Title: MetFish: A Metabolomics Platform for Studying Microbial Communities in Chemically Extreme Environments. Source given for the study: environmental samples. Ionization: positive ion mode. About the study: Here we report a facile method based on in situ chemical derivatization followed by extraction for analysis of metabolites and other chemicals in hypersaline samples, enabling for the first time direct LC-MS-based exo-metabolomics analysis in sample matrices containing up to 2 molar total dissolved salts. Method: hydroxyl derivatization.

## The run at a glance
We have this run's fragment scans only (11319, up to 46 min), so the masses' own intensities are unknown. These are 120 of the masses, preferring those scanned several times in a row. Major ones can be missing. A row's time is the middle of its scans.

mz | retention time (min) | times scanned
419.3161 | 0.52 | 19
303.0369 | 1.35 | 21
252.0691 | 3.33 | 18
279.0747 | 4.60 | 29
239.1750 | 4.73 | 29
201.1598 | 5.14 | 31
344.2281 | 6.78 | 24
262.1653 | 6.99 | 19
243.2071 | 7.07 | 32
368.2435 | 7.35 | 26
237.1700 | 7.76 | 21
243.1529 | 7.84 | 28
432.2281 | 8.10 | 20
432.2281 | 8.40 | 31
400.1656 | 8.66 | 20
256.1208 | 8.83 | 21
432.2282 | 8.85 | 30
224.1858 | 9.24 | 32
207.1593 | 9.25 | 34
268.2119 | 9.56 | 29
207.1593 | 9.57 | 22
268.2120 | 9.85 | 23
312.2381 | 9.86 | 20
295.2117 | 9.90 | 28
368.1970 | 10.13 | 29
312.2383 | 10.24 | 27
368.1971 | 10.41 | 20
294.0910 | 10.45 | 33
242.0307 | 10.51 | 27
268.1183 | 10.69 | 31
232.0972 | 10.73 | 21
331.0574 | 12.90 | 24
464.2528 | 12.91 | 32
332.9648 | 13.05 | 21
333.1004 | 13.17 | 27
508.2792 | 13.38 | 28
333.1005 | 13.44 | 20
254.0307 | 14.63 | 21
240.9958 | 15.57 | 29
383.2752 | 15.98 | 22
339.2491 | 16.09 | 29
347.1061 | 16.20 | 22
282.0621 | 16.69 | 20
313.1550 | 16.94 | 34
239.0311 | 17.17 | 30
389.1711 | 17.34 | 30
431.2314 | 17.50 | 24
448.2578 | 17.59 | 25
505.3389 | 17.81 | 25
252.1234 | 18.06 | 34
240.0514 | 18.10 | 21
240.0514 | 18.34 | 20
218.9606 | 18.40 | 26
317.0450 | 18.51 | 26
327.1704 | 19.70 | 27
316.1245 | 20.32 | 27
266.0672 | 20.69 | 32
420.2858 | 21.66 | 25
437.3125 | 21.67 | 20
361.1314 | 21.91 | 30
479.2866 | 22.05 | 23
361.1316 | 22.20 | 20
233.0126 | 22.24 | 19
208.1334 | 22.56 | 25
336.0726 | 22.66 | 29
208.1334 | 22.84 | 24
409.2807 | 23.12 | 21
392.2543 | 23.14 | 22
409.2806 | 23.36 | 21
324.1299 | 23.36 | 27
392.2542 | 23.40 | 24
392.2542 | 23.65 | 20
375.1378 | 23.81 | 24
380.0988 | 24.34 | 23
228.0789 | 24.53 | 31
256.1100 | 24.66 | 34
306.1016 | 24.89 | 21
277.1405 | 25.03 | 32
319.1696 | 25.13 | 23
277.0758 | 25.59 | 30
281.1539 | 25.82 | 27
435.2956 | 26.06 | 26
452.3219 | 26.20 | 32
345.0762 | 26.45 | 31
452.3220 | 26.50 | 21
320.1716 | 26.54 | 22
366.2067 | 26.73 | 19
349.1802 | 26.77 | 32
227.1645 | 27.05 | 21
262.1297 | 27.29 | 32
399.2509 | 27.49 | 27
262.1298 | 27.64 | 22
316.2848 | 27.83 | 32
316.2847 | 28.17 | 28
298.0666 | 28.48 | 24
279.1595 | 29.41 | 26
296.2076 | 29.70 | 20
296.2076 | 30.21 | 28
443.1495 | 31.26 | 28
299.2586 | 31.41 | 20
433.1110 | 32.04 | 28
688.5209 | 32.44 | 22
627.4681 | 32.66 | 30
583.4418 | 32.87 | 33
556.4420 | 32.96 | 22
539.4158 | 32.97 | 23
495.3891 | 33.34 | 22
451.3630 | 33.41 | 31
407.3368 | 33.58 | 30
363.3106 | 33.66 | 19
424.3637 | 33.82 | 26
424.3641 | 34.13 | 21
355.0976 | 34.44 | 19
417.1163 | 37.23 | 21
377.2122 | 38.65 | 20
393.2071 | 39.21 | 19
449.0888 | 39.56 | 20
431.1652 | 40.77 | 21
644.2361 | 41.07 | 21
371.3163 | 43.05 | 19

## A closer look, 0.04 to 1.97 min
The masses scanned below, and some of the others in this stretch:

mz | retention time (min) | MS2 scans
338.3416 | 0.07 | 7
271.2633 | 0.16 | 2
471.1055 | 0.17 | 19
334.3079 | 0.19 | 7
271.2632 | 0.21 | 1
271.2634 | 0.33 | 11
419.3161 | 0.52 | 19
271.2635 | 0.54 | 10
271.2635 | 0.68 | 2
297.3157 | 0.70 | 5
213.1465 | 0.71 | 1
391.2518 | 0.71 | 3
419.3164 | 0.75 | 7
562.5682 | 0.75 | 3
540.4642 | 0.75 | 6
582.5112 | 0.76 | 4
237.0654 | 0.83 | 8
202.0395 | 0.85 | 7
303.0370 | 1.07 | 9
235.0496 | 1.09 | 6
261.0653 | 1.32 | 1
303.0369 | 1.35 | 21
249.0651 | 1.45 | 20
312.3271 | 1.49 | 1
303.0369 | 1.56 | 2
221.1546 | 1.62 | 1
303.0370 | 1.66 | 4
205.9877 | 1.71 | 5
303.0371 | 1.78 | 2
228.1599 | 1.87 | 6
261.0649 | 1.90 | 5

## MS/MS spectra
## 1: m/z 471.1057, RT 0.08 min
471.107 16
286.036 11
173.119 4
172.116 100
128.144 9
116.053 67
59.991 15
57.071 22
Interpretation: Reads as aluminium adduct ion (AlC17H25O12Na+). Estimated probability 0.61.

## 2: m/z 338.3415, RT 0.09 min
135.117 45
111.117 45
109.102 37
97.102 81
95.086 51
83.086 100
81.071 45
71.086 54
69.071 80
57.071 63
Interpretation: Likely formula C22H43NO ([M+H]+, ion C22H44NO+). Estimated probability 0.95. Class: Fatty Acyls.
Peak assignments: 57.071 C4H9+; 69.071 C5H9+; 71.086 C5H11+; 81.071 C6H9+; 83.086 C6H11+; 95.086 C7H11+; 97.102 C7H13+; 109.102 C8H13+; 111.117 C8H15+; 135.117 C10H15+

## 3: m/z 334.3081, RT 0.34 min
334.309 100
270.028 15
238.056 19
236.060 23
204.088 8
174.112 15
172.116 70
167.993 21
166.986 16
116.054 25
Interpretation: Formula: undetermined. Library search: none.

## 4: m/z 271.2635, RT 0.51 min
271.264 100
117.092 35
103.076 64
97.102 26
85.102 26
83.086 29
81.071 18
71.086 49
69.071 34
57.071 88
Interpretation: Likely formula C17H34O2 ([M+H]+, ion C17H35O2+). Estimated probability 0.99.
Possible structures for C17H34O2 [M+H]+ (probability): Methyl hexadecanoate, CCCCCCCCCCCCCCCC(=O)OC (38%); none of these (62%)
Peak assignments: 57.071 C4H9+; 69.071 C5H9+; 71.086 C5H11+; 81.071 C6H9+; 83.086 C6H11+; 85.102 C6H13+; 97.102 C7H13+; 103.076 C5H11O2+; 117.092 C6H13O2+; 271.264 C17H35O2+ (precursor)

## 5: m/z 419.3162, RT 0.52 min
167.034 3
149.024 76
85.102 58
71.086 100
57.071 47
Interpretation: Composition C26H43O4+; not identified further. Estimated probability 1.00.
Peak assignments: 57.071 C4H9+; 71.086 C5H11+; 85.102 C6H13+; 149.024 C8H5O3+

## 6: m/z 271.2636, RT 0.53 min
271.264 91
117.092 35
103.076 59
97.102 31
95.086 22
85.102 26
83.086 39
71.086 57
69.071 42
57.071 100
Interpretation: Likely formula C17H34O2 ([M+H]+, ion C17H35O2+). Estimated probability 0.99. Class: Fatty Acyls.
Possible structures for C17H34O2 [M+H]+ (probability): Methyl hexadecanoate, CCCCCCCCCCCCCCCC(=O)OC (38%); none of these (62%)
Peak assignments: 57.071 C4H9+; 69.071 C5H9+; 71.086 C5H11+; 83.086 C6H11+; 85.102 C6H13+; 95.086 C7H11+; 97.102 C7H13+; 103.076 C5H11O2+; 117.092 C6H13O2+; 271.264 C17H35O2+ (precursor)

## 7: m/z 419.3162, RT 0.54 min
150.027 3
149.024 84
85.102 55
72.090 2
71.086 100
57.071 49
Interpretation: Composition C26H43O4+; not identified further. Estimated probability 1.00. Class: Benzene and substituted derivatives.
Peak assignments: 57.071 C4H9+; 71.086 C5H11+; 85.102 C6H13+; 149.024 C8H5O3+

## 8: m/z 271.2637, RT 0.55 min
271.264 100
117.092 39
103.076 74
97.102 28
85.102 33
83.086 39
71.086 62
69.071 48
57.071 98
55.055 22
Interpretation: Likely formula C17H34O2 ([M+H]+, ion C17H35O2+). Estimated probability 0.99.
Possible structures for C17H34O2 [M+H]+ (probability): Methyl hexadecanoate, CCCCCCCCCCCCCCCC(=O)OC (38%); none of these (62%)
Peak assignments: 55.055 C4H7+; 57.071 C4H9+; 69.071 C5H9+; 71.086 C5H11+; 83.086 C6H11+; 85.102 C6H13+; 97.102 C7H13+; 103.076 C5H11O2+; 117.092 C6H13O2+; 271.264 C17H35O2+ (precursor)

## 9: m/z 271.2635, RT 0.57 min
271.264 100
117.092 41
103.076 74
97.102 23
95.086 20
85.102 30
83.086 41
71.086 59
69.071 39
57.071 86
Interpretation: Likely formula C17H34O2 ([M+H]+, ion C17H35O2+). Estimated probability 0.99.
Possible structures for C17H34O2 [M+H]+ (probability): Methyl hexadecanoate, CCCCCCCCCCCCCCCC(=O)OC (38%); none of these (62%)
Peak assignments: 57.071 C4H9+; 69.071 C5H9+; 71.086 C5H11+; 83.086 C6H11+; 85.102 C6H13+; 95.086 C7H11+; 97.102 C7H13+; 103.076 C5H11O2+; 117.092 C6H13O2+; 271.264 C17H35O2+ (precursor)

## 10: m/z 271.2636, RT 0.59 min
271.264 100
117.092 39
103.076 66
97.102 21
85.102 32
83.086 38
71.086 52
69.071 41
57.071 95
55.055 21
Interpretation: Likely formula C17H34O2 ([M+H]+, ion C17H35O2+). Estimated probability 0.99.
Possible structures for C17H34O2 [M+H]+ (probability): Methyl hexadecanoate, CCCCCCCCCCCCCCCC(=O)OC (38%); none of these (62%)
Peak assignments: 55.055 C4H7+; 57.071 C4H9+; 69.071 C5H9+; 71.086 C5H11+; 83.086 C6H11+; 85.102 C6H13+; 97.102 C7H13+; 103.076 C5H11O2+; 117.092 C6H13O2+; 271.264 C17H35O2+ (precursor)

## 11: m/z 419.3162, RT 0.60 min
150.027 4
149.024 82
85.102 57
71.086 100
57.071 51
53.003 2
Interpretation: Composition C26H43O4+; not identified further. Estimated probability 1.00.
Peak assignments: 57.071 C4H9+; 71.086 C5H11+; 85.102 C6H13+; 149.024 C8H5O3+

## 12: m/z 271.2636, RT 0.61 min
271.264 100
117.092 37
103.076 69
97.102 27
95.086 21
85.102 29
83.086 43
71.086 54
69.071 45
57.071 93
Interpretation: Likely formula C17H34O2 ([M+H]+, ion C17H35O2+). Estimated probability 0.99.
Possible structures for C17H34O2 [M+H]+ (probability): Methyl hexadecanoate, CCCCCCCCCCCCCCCC(=O)OC (38%); none of these (62%)
Peak assignments: 57.071 C4H9+; 69.071 C5H9+; 71.086 C5H11+; 83.086 C6H11+; 85.102 C6H13+; 95.086 C7H11+; 97.102 C7H13+; 103.076 C5H11O2+; 117.092 C6H13O2+; 271.264 C17H35O2+ (precursor)

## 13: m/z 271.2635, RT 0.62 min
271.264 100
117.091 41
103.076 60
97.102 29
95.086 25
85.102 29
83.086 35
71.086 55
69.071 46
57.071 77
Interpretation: Likely formula C17H34O2 ([M+H]+, ion C17H35O2+). Estimated probability 0.98. Class: Fatty Acyls.
Possible structures for C17H34O2 [M+H]+ (probability): Methyl hexadecanoate, CCCCCCCCCCCCCCCC(=O)OC (38%); none of these (62%)
Peak assignments: 57.071 C4H9+; 69.071 C5H9+; 71.086 C5H11+; 83.086 C6H11+; 85.102 C6H13+; 95.086 C7H11+; 97.102 C7H13+; 103.076 C5H11O2+; 117.091 C6H13O2+; 271.264 C17H35O2+ (precursor)

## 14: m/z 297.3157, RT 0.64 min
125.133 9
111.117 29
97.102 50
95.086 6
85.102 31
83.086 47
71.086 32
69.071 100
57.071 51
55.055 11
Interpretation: Composition C20H41O+; not identified further. Estimated probability 1.00.
Peak assignments: 55.055 C4H7+; 57.071 C4H9+; 69.071 C5H9+; 71.086 C5H11+; 83.086 C6H11+; 85.102 C6H13+; 95.086 C7H11+; 97.102 C7H13+; 111.117 C8H15+; 125.133 C9H17+

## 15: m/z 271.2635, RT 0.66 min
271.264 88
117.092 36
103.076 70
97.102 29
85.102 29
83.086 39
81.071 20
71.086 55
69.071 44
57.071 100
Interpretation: Likely formula C17H34O2 ([M+H]+, ion C17H35O2+). Estimated probability 0.99. Class: Fatty Acyls.
Possible structures for C17H34O2 [M+H]+ (probability): Methyl hexadecanoate, CCCCCCCCCCCCCCCC(=O)OC (38%); none of these (62%)
Peak assignments: 57.071 C4H9+; 69.071 C5H9+; 71.086 C5H11+; 81.071 C6H9+; 83.086 C6H11+; 85.102 C6H13+; 97.102 C7H13+; 103.076 C5H11O2+; 117.092 C6H13O2+; 271.264 C17H35O2+ (precursor)

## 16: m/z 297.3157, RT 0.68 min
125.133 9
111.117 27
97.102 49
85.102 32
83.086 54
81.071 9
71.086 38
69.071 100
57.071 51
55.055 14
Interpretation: Composition C20H41O+; not identified further. Estimated probability 1.00.
Peak assignments: 55.055 C4H7+; 57.071 C4H9+; 69.071 C5H9+; 71.086 C5H11+; 81.071 C6H9+; 83.086 C6H11+; 85.102 C6H13+; 97.102 C7H13+; 111.117 C8H15+; 125.133 C9H17+

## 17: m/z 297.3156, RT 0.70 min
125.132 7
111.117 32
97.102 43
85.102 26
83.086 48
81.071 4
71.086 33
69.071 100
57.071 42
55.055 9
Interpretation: Composition C20H41O+; not identified further. Estimated probability 1.00.
Peak assignments: 55.055 C4H7+; 57.071 C4H9+; 69.071 C5H9+; 71.086 C5H11+; 81.071 C6H9+; 83.086 C6H11+; 85.102 C6H13+; 97.102 C7H13+; 111.117 C8H15+; 125.132 C9H17+

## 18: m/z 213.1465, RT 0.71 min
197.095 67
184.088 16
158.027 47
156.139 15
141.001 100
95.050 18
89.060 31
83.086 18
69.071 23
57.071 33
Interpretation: By mass alone: 89.060 C4H9O2+, 57.071 C4H9+. Possible markers: 89.060 (polyethylene glycol unit). Formula: undetermined. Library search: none.

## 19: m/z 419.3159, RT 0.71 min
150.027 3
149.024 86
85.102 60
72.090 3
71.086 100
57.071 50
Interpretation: Likely formula C26H42O4 ([M+H]+, ion C26H43O4+). Estimated probability 0.99.
Peak assignments: 57.071 C4H9+; 71.086 C5H11+; 85.102 C6H13+; 149.024 C8H5O3+

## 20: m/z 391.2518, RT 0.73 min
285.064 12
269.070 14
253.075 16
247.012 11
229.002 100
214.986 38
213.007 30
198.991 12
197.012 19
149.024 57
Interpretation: Formula: undetermined. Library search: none.

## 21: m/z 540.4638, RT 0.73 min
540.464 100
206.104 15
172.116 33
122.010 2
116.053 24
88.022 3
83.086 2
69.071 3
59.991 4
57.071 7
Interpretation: By mass alone: 83.086 C6H11+, 69.071 C5H9+, 57.071 C4H9+. Formula: undetermined. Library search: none.

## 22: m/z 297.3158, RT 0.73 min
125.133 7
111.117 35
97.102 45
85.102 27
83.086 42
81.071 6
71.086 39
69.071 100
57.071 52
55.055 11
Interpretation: Composition C20H41O+; not identified further. Estimated probability 1.00.
Peak assignments: 55.055 C4H7+; 57.071 C4H9+; 69.071 C5H9+; 71.086 C5H11+; 81.071 C6H9+; 83.086 C6H11+; 85.102 C6H13+; 97.102 C7H13+; 111.117 C8H15+; 125.133 C9H17+

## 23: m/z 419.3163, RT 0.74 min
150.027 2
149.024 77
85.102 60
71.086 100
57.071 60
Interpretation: Composition C26H43O4+; not identified further. Estimated probability 1.00.
Peak assignments: 57.071 C4H9+; 71.086 C5H11+; 85.102 C6H13+; 149.024 C8H5O3+

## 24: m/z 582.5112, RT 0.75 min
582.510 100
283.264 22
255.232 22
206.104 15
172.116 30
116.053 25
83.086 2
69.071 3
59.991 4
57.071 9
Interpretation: By mass alone: 83.086 C6H11+, 69.071 C5H9+, 57.071 C4H9+. Formula: undetermined. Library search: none.

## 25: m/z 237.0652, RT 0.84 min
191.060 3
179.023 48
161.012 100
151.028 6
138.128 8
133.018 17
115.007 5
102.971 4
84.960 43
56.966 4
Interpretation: Reads as calcium adduct ion (CaC7H17O6+). Estimated probability 0.95.

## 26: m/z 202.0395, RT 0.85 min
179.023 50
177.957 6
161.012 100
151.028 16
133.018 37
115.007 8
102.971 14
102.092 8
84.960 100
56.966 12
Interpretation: Reads as calcium adduct ion (CaC6H12NO4+). Estimated probability 0.94.

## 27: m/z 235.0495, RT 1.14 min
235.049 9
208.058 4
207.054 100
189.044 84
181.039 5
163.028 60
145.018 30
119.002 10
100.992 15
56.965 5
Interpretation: Likely metal adduct ion. Estimated probability 0.90.

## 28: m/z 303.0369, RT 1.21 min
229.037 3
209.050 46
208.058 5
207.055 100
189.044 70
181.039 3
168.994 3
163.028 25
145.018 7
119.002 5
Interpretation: Formula C8H10F3N2O5P ([M+H]+), rings plus double bonds: 4. No structure assigned.
Peak assignments: 209.050 C6H11FN2O3P+

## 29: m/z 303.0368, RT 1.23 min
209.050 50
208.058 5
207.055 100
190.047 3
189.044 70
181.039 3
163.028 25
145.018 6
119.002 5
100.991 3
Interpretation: C8H11F3N2O5P+ fits the precursor's mass; [M+H]+ of C8H10F3N2O5P. Structure not assigned.
Peak assignments: 209.050 C6H11FN2O3P+

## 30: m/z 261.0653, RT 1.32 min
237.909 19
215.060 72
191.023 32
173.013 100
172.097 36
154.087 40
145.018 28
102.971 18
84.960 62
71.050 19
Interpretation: Reads as calcium adduct ion (CaC9H17O6+). Estimated probability 0.60.

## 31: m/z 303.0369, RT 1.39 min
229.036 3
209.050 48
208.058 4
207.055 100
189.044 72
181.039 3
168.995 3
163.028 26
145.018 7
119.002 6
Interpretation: Ion C8H11F3N2O5P+; neutral C8H10F3N2O5P, RDBE 4; structure open.
Peak assignments: 209.050 C6H11FN2O3P+

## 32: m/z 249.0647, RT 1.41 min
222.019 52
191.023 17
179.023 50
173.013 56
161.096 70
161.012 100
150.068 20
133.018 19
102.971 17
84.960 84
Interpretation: Reads as calcium adduct ion (CaC9H16NO3Na+). Estimated probability 0.63.

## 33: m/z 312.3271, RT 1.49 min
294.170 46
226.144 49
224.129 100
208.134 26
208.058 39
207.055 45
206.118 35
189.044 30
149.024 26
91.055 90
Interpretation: By mass alone: 91.055 C7H7+. Possible markers: 91.055 (benzyl or tropylium). Formula: undetermined. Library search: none.

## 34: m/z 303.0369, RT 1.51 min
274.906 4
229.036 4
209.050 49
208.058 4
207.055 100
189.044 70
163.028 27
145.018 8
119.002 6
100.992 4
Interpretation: Formula C8H10F3N2O5P ([M+H]+), rings plus double bonds: 4. No structure assigned.
Peak assignments: 209.050 C6H11FN2O3P+

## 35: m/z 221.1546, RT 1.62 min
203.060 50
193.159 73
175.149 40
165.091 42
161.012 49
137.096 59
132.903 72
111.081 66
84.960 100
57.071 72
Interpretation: Tentative composition C14H21O2+. Some main peaks are unassigned, so the spectrum may be mixed.

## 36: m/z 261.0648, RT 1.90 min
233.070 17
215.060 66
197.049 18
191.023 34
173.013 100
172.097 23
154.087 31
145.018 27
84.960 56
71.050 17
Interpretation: Reads as calcium adduct ion (CaC9H17O6+). Estimated probability 0.60.

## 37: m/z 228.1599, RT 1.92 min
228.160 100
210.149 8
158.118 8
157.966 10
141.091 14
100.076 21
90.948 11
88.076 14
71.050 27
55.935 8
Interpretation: Composition C12H22NO3+; not identified further. Estimated probability 1.00.
Peak assignments: 71.050 C4H7O+; 88.076 C4H10NO+; 100.076 C5H10NO+; 141.091 C8H13O2+; 158.118 C8H16NO2+; 210.149 C12H20NO2+; 228.160 C12H22NO3+ (precursor)

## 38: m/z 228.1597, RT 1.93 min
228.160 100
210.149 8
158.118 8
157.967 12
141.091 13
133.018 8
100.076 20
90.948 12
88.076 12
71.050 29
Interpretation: Composition C12H22NO3+; not identified further. Estimated probability 1.00.
Peak assignments: 71.050 C4H7O+; 88.076 C4H10NO+; 100.076 C5H10NO+; 141.091 C8H13O2+; 158.118 C8H16NO2+; 210.149 C12H20NO2+; 228.160 C12H22NO3+ (precursor)

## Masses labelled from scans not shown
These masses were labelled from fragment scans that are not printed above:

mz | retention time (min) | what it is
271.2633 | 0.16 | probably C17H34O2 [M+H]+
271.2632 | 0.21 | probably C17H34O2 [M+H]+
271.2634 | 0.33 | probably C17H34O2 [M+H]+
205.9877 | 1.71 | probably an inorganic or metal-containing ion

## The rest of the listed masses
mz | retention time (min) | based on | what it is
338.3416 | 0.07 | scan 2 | probably C22H43NO [M+H]+
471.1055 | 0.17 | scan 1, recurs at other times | probably an aluminium adduct ion (perhaps background, or a peak's tail)
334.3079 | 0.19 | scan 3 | unknown
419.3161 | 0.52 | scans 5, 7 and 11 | C26H43O4+
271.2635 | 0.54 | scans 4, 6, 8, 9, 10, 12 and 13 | probably C17H34O2 [M+H]+
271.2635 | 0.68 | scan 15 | probably C17H34O2 [M+H]+
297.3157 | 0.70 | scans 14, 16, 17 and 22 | C20H41O+
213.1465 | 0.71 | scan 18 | unknown
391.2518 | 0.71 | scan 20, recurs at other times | unknown (perhaps background, or a peak's tail)
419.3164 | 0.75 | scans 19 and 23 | probably C26H42O4 [M+H]+
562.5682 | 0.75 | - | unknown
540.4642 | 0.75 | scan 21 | unknown
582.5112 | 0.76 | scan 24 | unknown
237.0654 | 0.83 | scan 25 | probably a calcium adduct ion
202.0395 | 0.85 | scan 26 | probably a calcium adduct ion
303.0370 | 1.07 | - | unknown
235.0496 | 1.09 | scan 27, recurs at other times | probably a metal adduct ion (perhaps background, or a peak's tail)
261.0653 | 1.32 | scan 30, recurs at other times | probably a calcium adduct ion (perhaps background, or a peak's tail)
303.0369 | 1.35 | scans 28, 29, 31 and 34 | probably C8H10F3N2O5P [M+H]+
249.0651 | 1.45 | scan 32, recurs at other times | probably a calcium adduct ion (perhaps background, or a peak's tail)
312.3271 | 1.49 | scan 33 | unknown
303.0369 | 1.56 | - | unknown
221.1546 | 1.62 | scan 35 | tentatively C14H21O2+ (the spectrum may be mixed)
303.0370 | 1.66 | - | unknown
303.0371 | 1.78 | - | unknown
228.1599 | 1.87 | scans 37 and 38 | C12H22NO3+
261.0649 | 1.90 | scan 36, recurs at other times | probably a calcium adduct ion (perhaps background, or a peak's tail)